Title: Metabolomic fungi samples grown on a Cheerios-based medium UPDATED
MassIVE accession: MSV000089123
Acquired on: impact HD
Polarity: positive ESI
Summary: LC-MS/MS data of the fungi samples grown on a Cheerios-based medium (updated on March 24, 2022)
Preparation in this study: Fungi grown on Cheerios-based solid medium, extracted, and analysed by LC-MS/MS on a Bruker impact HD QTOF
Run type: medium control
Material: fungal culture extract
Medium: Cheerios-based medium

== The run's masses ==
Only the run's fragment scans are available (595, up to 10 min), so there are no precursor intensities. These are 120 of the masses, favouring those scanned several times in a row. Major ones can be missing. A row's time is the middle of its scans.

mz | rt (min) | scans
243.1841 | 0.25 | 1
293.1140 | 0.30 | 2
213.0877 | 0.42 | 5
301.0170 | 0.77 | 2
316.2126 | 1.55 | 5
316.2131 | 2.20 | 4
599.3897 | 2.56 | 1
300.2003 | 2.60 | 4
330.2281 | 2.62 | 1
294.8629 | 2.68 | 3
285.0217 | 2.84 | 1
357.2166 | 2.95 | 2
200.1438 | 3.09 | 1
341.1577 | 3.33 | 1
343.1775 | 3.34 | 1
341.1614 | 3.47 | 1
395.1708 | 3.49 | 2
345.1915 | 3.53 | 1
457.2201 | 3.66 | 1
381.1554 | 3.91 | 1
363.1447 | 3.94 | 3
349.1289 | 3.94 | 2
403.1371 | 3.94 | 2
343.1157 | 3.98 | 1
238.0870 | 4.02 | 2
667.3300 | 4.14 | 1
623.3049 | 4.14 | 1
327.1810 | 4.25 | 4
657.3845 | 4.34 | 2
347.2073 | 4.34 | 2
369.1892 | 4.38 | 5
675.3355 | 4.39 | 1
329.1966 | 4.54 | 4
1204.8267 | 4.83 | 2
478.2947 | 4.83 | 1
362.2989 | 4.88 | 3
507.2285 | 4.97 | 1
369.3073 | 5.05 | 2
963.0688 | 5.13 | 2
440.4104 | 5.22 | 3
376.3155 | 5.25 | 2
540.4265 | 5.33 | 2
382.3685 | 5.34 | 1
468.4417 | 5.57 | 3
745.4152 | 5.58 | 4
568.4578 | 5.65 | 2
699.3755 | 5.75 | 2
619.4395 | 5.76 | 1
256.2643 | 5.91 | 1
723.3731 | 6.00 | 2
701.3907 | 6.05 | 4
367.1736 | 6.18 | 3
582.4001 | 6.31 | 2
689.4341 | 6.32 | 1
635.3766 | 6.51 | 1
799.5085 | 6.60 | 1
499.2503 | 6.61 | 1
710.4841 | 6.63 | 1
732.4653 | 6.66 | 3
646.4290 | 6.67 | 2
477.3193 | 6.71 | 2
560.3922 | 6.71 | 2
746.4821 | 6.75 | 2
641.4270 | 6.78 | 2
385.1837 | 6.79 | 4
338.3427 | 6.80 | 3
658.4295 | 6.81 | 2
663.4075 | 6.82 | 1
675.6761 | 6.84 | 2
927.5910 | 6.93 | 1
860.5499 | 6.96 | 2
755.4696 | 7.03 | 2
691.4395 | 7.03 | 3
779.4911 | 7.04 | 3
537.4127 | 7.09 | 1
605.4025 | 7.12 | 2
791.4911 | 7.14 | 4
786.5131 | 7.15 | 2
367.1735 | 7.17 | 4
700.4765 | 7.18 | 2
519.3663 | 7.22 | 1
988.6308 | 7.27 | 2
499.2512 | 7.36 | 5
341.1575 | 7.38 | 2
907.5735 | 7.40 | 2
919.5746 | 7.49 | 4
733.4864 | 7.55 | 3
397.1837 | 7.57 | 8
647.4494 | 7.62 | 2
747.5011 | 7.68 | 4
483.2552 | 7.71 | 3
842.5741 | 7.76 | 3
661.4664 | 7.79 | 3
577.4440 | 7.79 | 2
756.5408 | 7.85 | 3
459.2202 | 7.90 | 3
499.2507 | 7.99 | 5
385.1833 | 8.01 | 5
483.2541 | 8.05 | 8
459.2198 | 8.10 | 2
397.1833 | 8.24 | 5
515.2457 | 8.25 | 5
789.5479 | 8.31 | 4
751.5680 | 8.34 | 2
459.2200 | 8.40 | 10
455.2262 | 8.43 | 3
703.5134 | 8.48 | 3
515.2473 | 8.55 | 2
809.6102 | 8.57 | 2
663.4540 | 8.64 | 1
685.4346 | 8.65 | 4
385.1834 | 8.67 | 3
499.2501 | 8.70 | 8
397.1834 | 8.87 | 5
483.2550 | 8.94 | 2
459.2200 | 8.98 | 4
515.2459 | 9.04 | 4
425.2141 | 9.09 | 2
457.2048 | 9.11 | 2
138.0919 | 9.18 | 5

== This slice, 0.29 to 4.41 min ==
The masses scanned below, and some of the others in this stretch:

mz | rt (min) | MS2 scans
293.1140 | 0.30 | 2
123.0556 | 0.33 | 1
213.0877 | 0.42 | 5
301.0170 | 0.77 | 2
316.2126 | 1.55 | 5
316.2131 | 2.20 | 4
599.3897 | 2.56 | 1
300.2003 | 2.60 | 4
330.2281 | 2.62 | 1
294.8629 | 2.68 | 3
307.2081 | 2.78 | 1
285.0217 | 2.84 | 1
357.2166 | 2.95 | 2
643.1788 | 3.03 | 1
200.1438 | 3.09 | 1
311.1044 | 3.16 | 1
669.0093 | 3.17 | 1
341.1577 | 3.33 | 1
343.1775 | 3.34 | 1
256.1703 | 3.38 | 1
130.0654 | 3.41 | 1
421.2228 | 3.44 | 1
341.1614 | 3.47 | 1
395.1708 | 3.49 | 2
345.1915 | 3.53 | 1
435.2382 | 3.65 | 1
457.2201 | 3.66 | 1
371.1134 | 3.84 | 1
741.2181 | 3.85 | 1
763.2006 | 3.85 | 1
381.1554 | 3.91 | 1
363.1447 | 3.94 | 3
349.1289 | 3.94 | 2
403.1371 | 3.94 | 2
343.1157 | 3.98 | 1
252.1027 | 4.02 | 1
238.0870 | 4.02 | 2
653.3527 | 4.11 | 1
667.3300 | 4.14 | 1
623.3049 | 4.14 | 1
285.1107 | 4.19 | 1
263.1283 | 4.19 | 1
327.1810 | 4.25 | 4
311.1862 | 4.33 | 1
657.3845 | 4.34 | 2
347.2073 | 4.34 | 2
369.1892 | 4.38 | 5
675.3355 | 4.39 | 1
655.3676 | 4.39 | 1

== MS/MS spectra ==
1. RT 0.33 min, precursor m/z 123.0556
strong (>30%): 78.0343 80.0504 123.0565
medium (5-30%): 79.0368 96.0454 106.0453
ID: [M+H]+ of C6H6N2O, probably Nicotinamide, NC(=O)c1cccnc1. Class: Pyridines and derivatives.
Ranked candidates for C6H6N2O [M+H]+:
  Nicotinamide, NC(=O)c1cccnc1: 0.90
  something else: 0.10
Peak assignments:
  m/z 78.0343 C5H4N+ (CH3NO lost)
  m/z 80.0504 C5H6N+ (HNCO lost)
  m/z 96.0454 C5H6NO+ (HCN lost)
  m/z 123.0565 precursor

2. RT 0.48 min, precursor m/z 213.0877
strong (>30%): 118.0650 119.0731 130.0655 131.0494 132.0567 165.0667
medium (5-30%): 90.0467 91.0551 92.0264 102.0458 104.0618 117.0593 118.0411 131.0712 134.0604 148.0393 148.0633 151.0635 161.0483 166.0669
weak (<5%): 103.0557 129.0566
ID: Level 3: C9H12N2O4 | [M+H]+ | NC(CO)C(O)c1ccc([N+](=O)[O-])cc1 or isomer. Compound class: Benzene and substituted derivatives.
Peak assignments:
  m/z 118.0411 C8H6O+•
  m/z 118.0650 C8H8N+ (CH5NO4 lost)
  m/z 119.0731 C8H9N+•
  m/z 148.0393 C8H6NO2+
  m/z 148.0633 C8H8N2O+•
  m/z 165.0667 C8H9N2O2+ (CH4O2 lost)

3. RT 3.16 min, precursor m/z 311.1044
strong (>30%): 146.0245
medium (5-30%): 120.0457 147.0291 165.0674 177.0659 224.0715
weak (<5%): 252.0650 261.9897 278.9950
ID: Tentatively Cyclopenol, CN1C(=O)c2ccccc2N=C(O)C12OC2c1cccc(O)c1 or a related isomer (C17H14N2O4, [M+H]+). Class: Benzodiazepines.
Ranked candidates for C17H14N2O4 [M+H]+:
  Cyclopenol, CN1C(=O)c2ccccc2N=C(O)C12OC2c1cccc(O)c1: 0.48
  CN1C(=O)c2ccccc2NC(=O)C12OC2c1ccc(O)cc1 (in silico): 0.03
  something else: 0.49
Peak assignments:
  m/z 120.0457 C7H6NO+
  m/z 177.0659 C9H9N2O2+
  m/z 224.0715 C14H10NO2+ (C3H5NO2 lost)
  m/z 252.0650 C15H10NO3+ (C2H5NO lost)

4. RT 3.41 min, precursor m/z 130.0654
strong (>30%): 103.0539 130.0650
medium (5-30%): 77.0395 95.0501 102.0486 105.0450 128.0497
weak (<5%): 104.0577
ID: Putatively Quinoline (C9H7N, [M+H]+): c1ccc2ncccc2c1 The spectrum does not separate it from Isoquinoline (c1ccc2cnccc2c1). Class: Organoheterocyclic compounds / Quinolines and derivatives.
Peak assignments:
  m/z 77.0395 C6H5+ (C3H3N lost)
  m/z 103.0539 C8H7+ (HCN lost)
  m/z 130.0650 precursor

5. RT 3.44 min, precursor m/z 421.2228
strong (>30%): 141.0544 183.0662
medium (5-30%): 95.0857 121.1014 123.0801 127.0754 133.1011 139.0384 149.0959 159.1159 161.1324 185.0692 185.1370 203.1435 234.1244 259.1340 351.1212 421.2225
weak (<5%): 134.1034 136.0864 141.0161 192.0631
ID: C23H33O7+; most likely C23H32O7 as [M+H]+. No structure assigned.
Ranked candidates for C23H32O7 [M+H]+:
  Norpenicyrone, COc1cc(=O)oc(C(C)(O)C=C(C)C(O)C(C)=CC2(C)OC(C)C3(C)OC23)c1C: 0.06
  COc1cc(=O)oc(C(C)(O)C(O)C(C)=CC(C)=CC2(C)OC(C)C3(C)OC23)c1C: 0.05
  something else: 0.89
Peak assignments:
  m/z 95.0857 C7H11+
  m/z 121.1014 C9H13+
  m/z 123.0801 C8H11O+
  m/z 127.0754 C7H11O2+
  m/z 133.1011 C10H13+
  m/z 139.0384 C7H7O3+
  m/z 141.0544 C7H9O3+
  m/z 149.0959 C10H13O+
  m/z 161.1324 C12H17+
  m/z 183.0662 C9H11O4+
  m/z 203.1435 C14H19O+
  m/z 259.1340 C16H19O3+
  m/z 421.2225 precursor

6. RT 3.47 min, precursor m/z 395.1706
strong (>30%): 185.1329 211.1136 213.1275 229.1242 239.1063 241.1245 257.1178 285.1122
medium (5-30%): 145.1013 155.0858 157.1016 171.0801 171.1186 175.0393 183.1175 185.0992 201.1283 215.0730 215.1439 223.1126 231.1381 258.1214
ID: C20H27O8+; most likely C20H26O8 as [M+H]+. No structure assigned.
Ranked candidates for C20H26O8 [M+H]+:
  C=C1CC2OC(=O)C(C)C2C(CC(=O)O)(C(=O)OC)C1CCC(C)=CC(=O)O: 0.12
  pseudolaric acid B3, COC(=O)C1=CCC23CCC(C(C)(CCC(=O)O)OC2=O)C3(OC(C)=O)CC1: 0.11
  something else: 0.77
Peak assignments:
  m/z 145.1013 C11H13+
  m/z 155.0858 C12H11+
  m/z 157.1016 C12H13+
  m/z 171.0801 C12H11O+
  m/z 175.0393 C10H7O3+
  m/z 183.1175 C14H15+
  m/z 185.1329 C14H17+
  m/z 201.1283 C14H17O+
  m/z 213.1275 C15H17O+
  m/z 215.1439 C15H19O+
  m/z 229.1242 C15H17O2+
  m/z 231.1381 C15H19O2+
  m/z 257.1178 C16H17O3+
  m/z 285.1122 C17H17O4+

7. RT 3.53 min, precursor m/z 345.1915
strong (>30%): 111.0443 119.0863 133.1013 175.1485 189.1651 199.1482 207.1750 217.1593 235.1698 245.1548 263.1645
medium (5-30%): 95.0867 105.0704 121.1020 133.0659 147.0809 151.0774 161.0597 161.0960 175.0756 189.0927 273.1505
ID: C17H29O7+; most likely C17H28O7 as [M+H]+. No structure assigned.
Ranked candidates for C17H28O7 [M+H]+:
  3-hydroxytetradec-13-ene-1,3,4-tricarboxylic acid, C=CCCCCCCCCC(C(=O)O)C(O)(CCC(=O)O)C(=O)O: 0.10
  O=C1CCC(C(=O)O)(C(CCCCCCCCCCO)C(=O)O)O1: 0.06
  O=C(O)CCCCCCCCCCC(=O)CC(CC(=O)O)C(=O)O (in silico): 0.03
  something else: 0.81
Peak assignments:
  m/z 95.0867 C7H11+
  m/z 105.0704 C8H9+
  m/z 111.0443 C6H7O2+
  m/z 119.0863 C9H11+
  m/z 121.1020 C9H13+
  m/z 133.0659 C9H9O+
  m/z 133.1013 C10H13+
  m/z 147.0809 C10H11O+
  m/z 161.0597 C10H9O2+
  m/z 161.0960 C11H13O+
  m/z 175.0756 C11H11O2+
  m/z 175.1485 C13H19+
  m/z 189.1651 C14H21+
  m/z 199.1482 C15H19+
  m/z 207.1750 C14H23O+
  m/z 217.1593 C15H21O+
  m/z 235.1698 C15H23O2+
  m/z 245.1548 C16H21O2+
  m/z 263.1645 C16H23O3+
  m/z 273.1505 C17H21O3+

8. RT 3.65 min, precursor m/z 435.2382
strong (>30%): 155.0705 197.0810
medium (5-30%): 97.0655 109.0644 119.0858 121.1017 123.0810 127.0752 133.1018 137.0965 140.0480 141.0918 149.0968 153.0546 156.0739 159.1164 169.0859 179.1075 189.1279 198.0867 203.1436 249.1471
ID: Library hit: Verrucosidinol; C24H34O7; [M+H]+; COc1c(C)c(C(C)(O)C(O)C(C)=CC(C)=CC2(C)OC(C)C3(C)OC23)oc(=O)c1C. The spectrum does not separate it from Penicyrone B (COc1c(C)c(C(C)(O)C=C(C)C(O)C(C)=CC2(C)OC(C)C3(C)OC23)oc(=O)c1C). Class: Lipids and lipid-like molecules / Fatty Acyls.
Peak assignments:
  m/z 97.0655 C6H9O+
  m/z 109.0644 C7H9O+
  m/z 119.0858 C9H11+
  m/z 121.1017 C9H13+
  m/z 123.0810 C8H11O+
  m/z 127.0752 C7H11O2+
  m/z 133.1018 C10H13+
  m/z 137.0965 C9H13O+
  m/z 141.0918 C8H13O2+
  m/z 149.0968 C10H13O+
  m/z 153.0546 C8H9O3+
  m/z 155.0705 C8H11O3+
  m/z 159.1164 C12H15+
  m/z 169.0859 C9H13O3+
  m/z 179.1075 C11H15O2+
  m/z 189.1279 C13H17O+
  m/z 203.1436 C14H19O+

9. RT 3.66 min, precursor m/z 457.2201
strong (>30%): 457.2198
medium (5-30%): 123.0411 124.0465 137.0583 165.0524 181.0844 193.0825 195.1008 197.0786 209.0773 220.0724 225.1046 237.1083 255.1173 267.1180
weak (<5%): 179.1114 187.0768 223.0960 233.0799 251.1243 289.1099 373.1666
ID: Elutes with scan 8, and the two masses fit one molecule, C24H34O7, as [M+H]+ there and [M+Na]+ here. So this ion is probably C24H34NaO7+.
Peak assignments:
  m/z 165.0524 C7H10NaO3+
  m/z 181.0844 C8H14NaO3+
  m/z 187.0768 C12H11O2+
  m/z 220.0724 C12H12O4+•
  m/z 223.0960 C12H15O4+
  m/z 233.0799 C11H14NaO4+
  m/z 373.1666 C21H25O6+
  m/z 457.2198 precursor

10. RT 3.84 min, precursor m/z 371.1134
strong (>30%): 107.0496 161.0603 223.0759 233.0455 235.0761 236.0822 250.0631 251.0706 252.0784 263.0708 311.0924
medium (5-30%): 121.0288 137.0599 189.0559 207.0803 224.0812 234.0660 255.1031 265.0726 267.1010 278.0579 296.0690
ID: [M+H]+, C20H18O7, COC(=O)C1(Cc2ccc(O)cc2)OC(=O)C(OC)=C1c1ccc(O)cc1, methyl 3-(4-hydroxyphenyl)-2-[(4-hydroxyphenyl)methyl]-4-methoxy-5-oxofuran-2-carboxylate [level 2]. Compound class: Lipids and lipid-like molecules > Fatty Acyls.
Peak assignments:
  m/z 107.0496 C7H7O+ hydroxybenzyl
  m/z 121.0288 C7H5O2+
  m/z 161.0603 C10H9O2+
  m/z 189.0559 C11H9O3+
  m/z 207.0803 C15H11O+
  m/z 223.0759 C15H11O2+
  m/z 233.0455 C12H9O5+
  m/z 235.0761 C16H11O2+
  m/z 250.0631 C16H10O3+•
  m/z 251.0706 C16H11O3+
  m/z 252.0784 C16H12O3+•
  m/z 255.1031 C16H15O3+
  m/z 263.0708 C17H11O3+
  m/z 267.1010 C17H15O3+
  m/z 278.0579 C17H10O4+•
  m/z 296.0690 C17H12O5+•
  m/z 311.0924 C18H15O5+ (C2H4O2 lost)

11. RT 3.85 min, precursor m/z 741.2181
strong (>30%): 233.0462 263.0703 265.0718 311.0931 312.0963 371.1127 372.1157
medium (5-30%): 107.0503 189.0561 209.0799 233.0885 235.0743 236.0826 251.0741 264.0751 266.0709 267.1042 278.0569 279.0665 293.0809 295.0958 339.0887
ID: Comes out with scan 10, and the two masses fit one molecule, C20H18O7, as [M+H]+ there and [2M+H]+ here. The ion is then C40H37O14+.
Peak assignments:
  m/z 107.0503 C7H7O+
  m/z 189.0561 C11H9O3+
  m/z 233.0462 C12H9O5+
  m/z 236.0826 C16H12O2+•
  m/z 263.0703 C17H11O3+
  m/z 265.0718 C13H13O6+
  m/z 279.0665 C17H11O4+
  m/z 293.0809 C18H13O4+
  m/z 295.0958 C18H15O4+
  m/z 311.0931 C18H15O5+
  m/z 339.0887 C19H15O6+
  m/z 371.1127 C20H19O7+

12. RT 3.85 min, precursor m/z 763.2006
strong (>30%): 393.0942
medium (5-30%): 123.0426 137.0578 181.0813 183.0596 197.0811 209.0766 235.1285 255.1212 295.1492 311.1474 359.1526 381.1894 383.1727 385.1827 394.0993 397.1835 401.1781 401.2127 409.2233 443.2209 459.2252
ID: Elutes with scan 10, and together they fit one molecule, C20H18O7, as [M+H]+ there and [2M+Na]+ here. So this ion is probably C40H36NaO14+.

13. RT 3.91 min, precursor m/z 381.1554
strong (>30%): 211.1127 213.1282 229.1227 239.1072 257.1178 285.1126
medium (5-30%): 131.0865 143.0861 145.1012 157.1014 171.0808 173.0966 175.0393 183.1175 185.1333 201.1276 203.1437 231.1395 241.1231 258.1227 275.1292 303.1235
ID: C19H25O8+; most likely C19H24O8 as [M+H]+. No structure assigned.
Peak assignments:
  m/z 131.0865 C10H11+
  m/z 143.0861 C11H11+
  m/z 145.1012 C11H13+
  m/z 157.1014 C12H13+
  m/z 171.0808 C12H11O+
  m/z 173.0966 C12H13O+
  m/z 175.0393 C10H7O3+
  m/z 183.1175 C14H15+
  m/z 185.1333 C14H17+
  m/z 201.1276 C14H17O+
  m/z 203.1437 C14H19O+
  m/z 211.1127 C15H15O+
  m/z 213.1282 C15H17O+
  m/z 229.1227 C15H17O2+
  m/z 231.1395 C15H19O2+
  m/z 239.1072 C16H15O2+
  m/z 241.1231 C16H17O2+
  m/z 257.1178 C16H17O3+
  m/z 275.1292 C16H19O4+
  m/z 285.1126 C17H17O4+
  m/z 303.1235 C17H19O5+ (C2H6O3 lost)

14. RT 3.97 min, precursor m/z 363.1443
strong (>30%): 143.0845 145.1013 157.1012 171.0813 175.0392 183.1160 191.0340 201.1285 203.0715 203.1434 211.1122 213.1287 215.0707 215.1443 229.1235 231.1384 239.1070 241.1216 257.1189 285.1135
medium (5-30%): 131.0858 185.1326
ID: Elutes with scan 13, and the two masses fit one molecule, C19H24O8, as [M+H]+ there and [M+H-H2O]+ here. That would make the ion C19H23O7+.
Peak assignments:
  m/z 131.0858 C10H11+
  m/z 145.1013 C11H13+
  m/z 157.1012 C12H13+
  m/z 171.0813 C12H11O+
  m/z 175.0392 C10H7O3+
  m/z 185.1326 C14H17+
  m/z 191.0340 C10H7O4+
  m/z 201.1285 C14H17O+
  m/z 203.0715 C12H11O3+
  m/z 203.1434 C14H19O+
  m/z 211.1122 C15H15O+
  m/z 213.1287 C15H17O+
  m/z 215.0707 C13H11O3+
  m/z 215.1443 C15H19O+
  m/z 229.1235 C15H17O2+
  m/z 231.1384 C15H19O2+
  m/z 239.1070 C16H15O2+
  m/z 257.1189 C16H17O3+
  m/z 285.1135 C17H17O4+ (C2H6O3 lost)

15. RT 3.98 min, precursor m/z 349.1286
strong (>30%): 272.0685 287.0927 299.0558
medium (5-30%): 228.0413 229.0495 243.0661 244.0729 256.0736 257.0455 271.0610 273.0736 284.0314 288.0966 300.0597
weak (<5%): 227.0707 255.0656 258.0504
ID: C18H21O7+; most likely C18H20O7 as [M+H]+. No structure assigned. Class: Benzene and substituted derivatives.
Peak assignments:
  m/z 229.0495 C13H9O4+
  m/z 243.0661 C14H11O4+
  m/z 255.0656 C15H11O4+
  m/z 271.0610 C15H11O5+
  m/z 272.0685 C15H12O5+•
  m/z 287.0927 C16H15O5+ (C2H6O2 lost)

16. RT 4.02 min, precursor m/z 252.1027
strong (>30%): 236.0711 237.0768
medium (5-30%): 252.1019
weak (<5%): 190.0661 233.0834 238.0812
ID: C16H14NO2+; most likely C16H13NO2 as [M+H]+. No structure assigned.
Ranked candidates for C16H13NO2 [M+H]+:
  3-O-Methylviridicatin, COc1c(-c2ccccc2)c2ccccc2[nH]c1=O: 0.45
  something else: 0.55
Peak assignments:
  m/z 236.0711 C15H10NO2+ (CH4 lost)
  m/z 252.1019 precursor

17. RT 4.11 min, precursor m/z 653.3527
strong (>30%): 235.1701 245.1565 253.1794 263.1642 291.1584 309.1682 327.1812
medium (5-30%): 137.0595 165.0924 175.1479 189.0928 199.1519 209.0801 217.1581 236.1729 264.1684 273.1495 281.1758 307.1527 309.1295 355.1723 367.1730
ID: Ion formula C34H53O12+; adduct and structure open.
Peak assignments:
  m/z 165.0924 C10H13O2+
  m/z 175.1479 C13H19+
  m/z 217.1581 C15H21O+
  m/z 235.1701 C15H23O2+
  m/z 253.1794 C15H25O3+
  m/z 263.1642 C16H23O3+
  m/z 273.1495 C17H21O3+
  m/z 281.1758 C16H25O4+
  m/z 291.1584 C17H23O4+
  m/z 309.1295 C23H17O+
  m/z 327.1812 C17H27O6+

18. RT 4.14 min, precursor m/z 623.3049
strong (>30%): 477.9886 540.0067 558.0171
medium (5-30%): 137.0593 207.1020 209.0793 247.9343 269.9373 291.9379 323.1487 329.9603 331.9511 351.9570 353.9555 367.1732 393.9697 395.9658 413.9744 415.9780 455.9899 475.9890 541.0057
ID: Best ion formula, uncertain: C30H48NaO12+. A better scan would help confirm this.

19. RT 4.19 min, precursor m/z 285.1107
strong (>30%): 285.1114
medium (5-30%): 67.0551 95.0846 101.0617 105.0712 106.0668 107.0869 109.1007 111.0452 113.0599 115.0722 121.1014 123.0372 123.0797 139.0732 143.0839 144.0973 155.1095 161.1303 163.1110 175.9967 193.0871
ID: Best ion formula, uncertain: C15H18NaO4+.

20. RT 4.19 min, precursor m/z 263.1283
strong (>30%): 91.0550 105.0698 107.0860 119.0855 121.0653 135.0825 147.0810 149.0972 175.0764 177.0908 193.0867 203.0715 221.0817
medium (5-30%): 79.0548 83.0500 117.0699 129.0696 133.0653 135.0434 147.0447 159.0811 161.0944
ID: C15H19O4+; most likely C15H18O4 as [M+H]+. No structure assigned.
Ranked candidates for C15H18O4 [M+H]+:
  CC=CC(=O)C1C(=O)OC(C)(C=CC=CCC)C1=O: 0.14
  Cyclogregatin, CCC=CC=CC1(C)OC2=C(C(=O)CC(C)O2)C1=O: 0.10
  something else: 0.76
Peak assignments:
  m/z 79.0548 C6H7+
  m/z 83.0500 C5H7O+
  m/z 91.0550 C7H7+
  m/z 105.0698 C8H9+
  m/z 107.0860 C8H11+
  m/z 117.0699 C9H9+
  m/z 119.0855 C9H11+
  m/z 121.0653 C8H9O+
  m/z 129.0696 C10H9+
  m/z 133.0653 C9H9O+
  m/z 135.0434 C8H7O2+
  m/z 147.0447 C9H7O2+
  m/z 147.0810 C10H11O+
  m/z 149.0972 C10H13O+
  m/z 159.0811 C11H11O+
  m/z 175.0764 C11H11O2+ (C4H8O2 lost)
  m/z 177.0908 C11H13O2+ (C4H6O2 lost)
  m/z 193.0867 C11H13O3+ (C4H6O lost)
  m/z 203.0715 C12H11O3+ (C3H8O lost)
  m/z 221.0817 C12H13O4+ (C3H6 lost)

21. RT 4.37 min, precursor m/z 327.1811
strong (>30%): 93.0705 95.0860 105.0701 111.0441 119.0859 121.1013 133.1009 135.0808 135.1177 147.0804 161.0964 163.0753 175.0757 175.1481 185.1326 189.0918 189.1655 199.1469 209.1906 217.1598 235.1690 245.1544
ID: C17H27O6+; most likely C17H26O6 as [M+H]+. No structure assigned.
Ranked candidates for C17H26O6 [M+H]+:
  2-(1-carboxyundec-10-enyl)-5-oxooxolane-2-carboxylic acid, C=CCCCCCCCCC(C(=O)O)C1(C(=O)O)CCC(=O)O1: 0.29
  CCCCCCC1C=CC(C(C)C(=O)O)C(C(=O)O)C1C(=O)O: 0.04
  CCCCCCC1C=CC(CCC(=O)O)C(C(=O)O)C1C(=O)O: 0.03
  something else: 0.64
Peak assignments:
  m/z 93.0705 C7H9+
  m/z 95.0860 C7H11+
  m/z 105.0701 C8H9+
  m/z 111.0441 C6H7O2+
  m/z 119.0859 C9H11+
  m/z 121.1013 C9H13+
  m/z 133.1009 C10H13+
  m/z 135.0808 C9H11O+
  m/z 135.1177 C10H15+
  m/z 147.0804 C10H11O+
  m/z 161.0964 C11H13O+
  m/z 163.0753 C10H11O2+
  m/z 175.0757 C11H11O2+
  m/z 175.1481 C13H19+
  m/z 185.1326 C14H17+
  m/z 209.1906 C14H25O+
  m/z 217.1598 C15H21O+
  m/z 235.1690 C15H23O2+ (C2H4O4 lost)
  m/z 245.1544 C16H21O2+

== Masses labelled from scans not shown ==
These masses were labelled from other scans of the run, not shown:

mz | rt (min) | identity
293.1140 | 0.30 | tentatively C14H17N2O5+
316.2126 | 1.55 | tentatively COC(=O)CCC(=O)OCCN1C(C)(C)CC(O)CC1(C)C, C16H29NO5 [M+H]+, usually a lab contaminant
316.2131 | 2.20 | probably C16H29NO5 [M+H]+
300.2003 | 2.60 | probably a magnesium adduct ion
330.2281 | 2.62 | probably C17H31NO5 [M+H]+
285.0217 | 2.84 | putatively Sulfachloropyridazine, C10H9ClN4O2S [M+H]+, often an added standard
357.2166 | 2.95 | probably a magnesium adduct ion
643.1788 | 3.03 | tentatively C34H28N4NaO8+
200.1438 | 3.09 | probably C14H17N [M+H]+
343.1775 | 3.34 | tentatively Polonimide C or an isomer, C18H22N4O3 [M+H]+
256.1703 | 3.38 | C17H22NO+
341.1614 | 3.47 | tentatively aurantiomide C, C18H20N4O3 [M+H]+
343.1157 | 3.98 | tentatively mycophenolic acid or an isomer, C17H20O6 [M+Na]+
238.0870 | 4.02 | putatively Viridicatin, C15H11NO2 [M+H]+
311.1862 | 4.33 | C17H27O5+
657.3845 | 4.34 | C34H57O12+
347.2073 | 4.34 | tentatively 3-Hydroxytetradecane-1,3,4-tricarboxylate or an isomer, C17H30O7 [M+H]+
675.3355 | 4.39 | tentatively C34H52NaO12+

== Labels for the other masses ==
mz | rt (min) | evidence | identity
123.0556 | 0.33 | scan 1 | likely Nicotinamide, C6H6N2O [M+H]+
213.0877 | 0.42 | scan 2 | tentatively NC(CO)C(O)c1ccc([N+](=O)[O-])cc1 or an isomer, C9H12N2O4 [M+H]+
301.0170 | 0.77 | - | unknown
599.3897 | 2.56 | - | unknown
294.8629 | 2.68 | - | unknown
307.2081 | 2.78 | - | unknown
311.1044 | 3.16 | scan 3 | tentatively Cyclopenol or an isomer, C17H14N2O4 [M+H]+
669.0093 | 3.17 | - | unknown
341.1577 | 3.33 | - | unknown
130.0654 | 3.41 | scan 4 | putatively Quinoline or an isomer, C9H7N [M+H]+
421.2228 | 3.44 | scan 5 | probably C23H32O7 [M+H]+
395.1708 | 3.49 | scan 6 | probably C20H26O8 [M+H]+
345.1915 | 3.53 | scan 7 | probably C17H28O7 [M+H]+
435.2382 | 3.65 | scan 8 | putatively Verrucosidinol or an isomer, C24H34O7 [M+H]+
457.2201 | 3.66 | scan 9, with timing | probably [M+Na]+ of the molecule that gives 435.2382 (putatively Verrucosidinol or an isomer)
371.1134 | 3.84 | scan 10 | putatively methyl 3-(4-hydroxyphenyl)-2-[(4-hydroxyphenyl)methyl]-4-methoxy-5-oxofuran-2-carboxylate, C20H18O7 [M+H]+
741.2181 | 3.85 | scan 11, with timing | probably [2M+H]+ of the molecule that gives 371.1134 (C20H18O7)
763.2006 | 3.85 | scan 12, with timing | probably [2M+Na]+ of the molecule that gives 371.1134 (C20H18O7)
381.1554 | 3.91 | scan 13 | probably C19H24O8 [M+H]+
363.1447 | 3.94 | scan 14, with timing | probably [M+H-H2O]+ of the molecule that gives 381.1554 (C19H24O8)
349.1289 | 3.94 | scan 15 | probably C18H20O7 [M+H]+
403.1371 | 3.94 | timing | probably [M+Na]+ of the molecule that gives 381.1554 (C19H24O8)
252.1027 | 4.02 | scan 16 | probably C16H13NO2 [M+H]+
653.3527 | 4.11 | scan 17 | C34H53O12+
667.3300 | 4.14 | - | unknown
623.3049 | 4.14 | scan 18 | tentatively C30H48NaO12+
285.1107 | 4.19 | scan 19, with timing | probably [M+Na]+ of the molecule that gives 263.1283 (C15H18O4)
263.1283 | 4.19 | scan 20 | probably C15H18O4 [M+H]+
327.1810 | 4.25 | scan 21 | probably C17H26O6 [M+H]+
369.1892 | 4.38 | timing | probably [M+Na]+ of the molecule that gives 347.2073 (tentatively 3-Hydroxytetradecane-1,3,4-tricarboxylate or an isomer)
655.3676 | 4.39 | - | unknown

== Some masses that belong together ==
- At 3.65 min, 2 masses probably come from one molecule, putatively Verrucosidinol or an isomer (C24H34O7): 435.2382 [M+H]+ and 457.2201 [M+Na]+.
- At 3.84 min, 3 masses probably come from one molecule, putatively methyl 3-(4-hydroxyphenyl)-2-[(4-hydroxyphenyl)methyl]-4-methoxy-5-oxofuran-2-carboxylate (C20H18O7): 371.1134 [M+H]+, 741.2181 [2M+H]+ and 763.2006 [2M+Na]+.
- At 3.91 min, 3 masses probably come from one molecule, C19H24O8: 381.1554 [M+H]+, 403.1371 [M+Na]+ and 363.1447 [M+H-H2O]+.
- At 4.19 min, 2 masses probably come from one molecule, C15H18O4: 263.1283 [M+H]+ and 285.1107 [M+Na]+.
- At 4.34 min, 2 masses probably come from one molecule, tentatively 3-Hydroxytetradecane-1,3,4-tricarboxylate or an isomer (C17H30O7): 347.2073 [M+H]+ and 369.1892 [M+Na]+.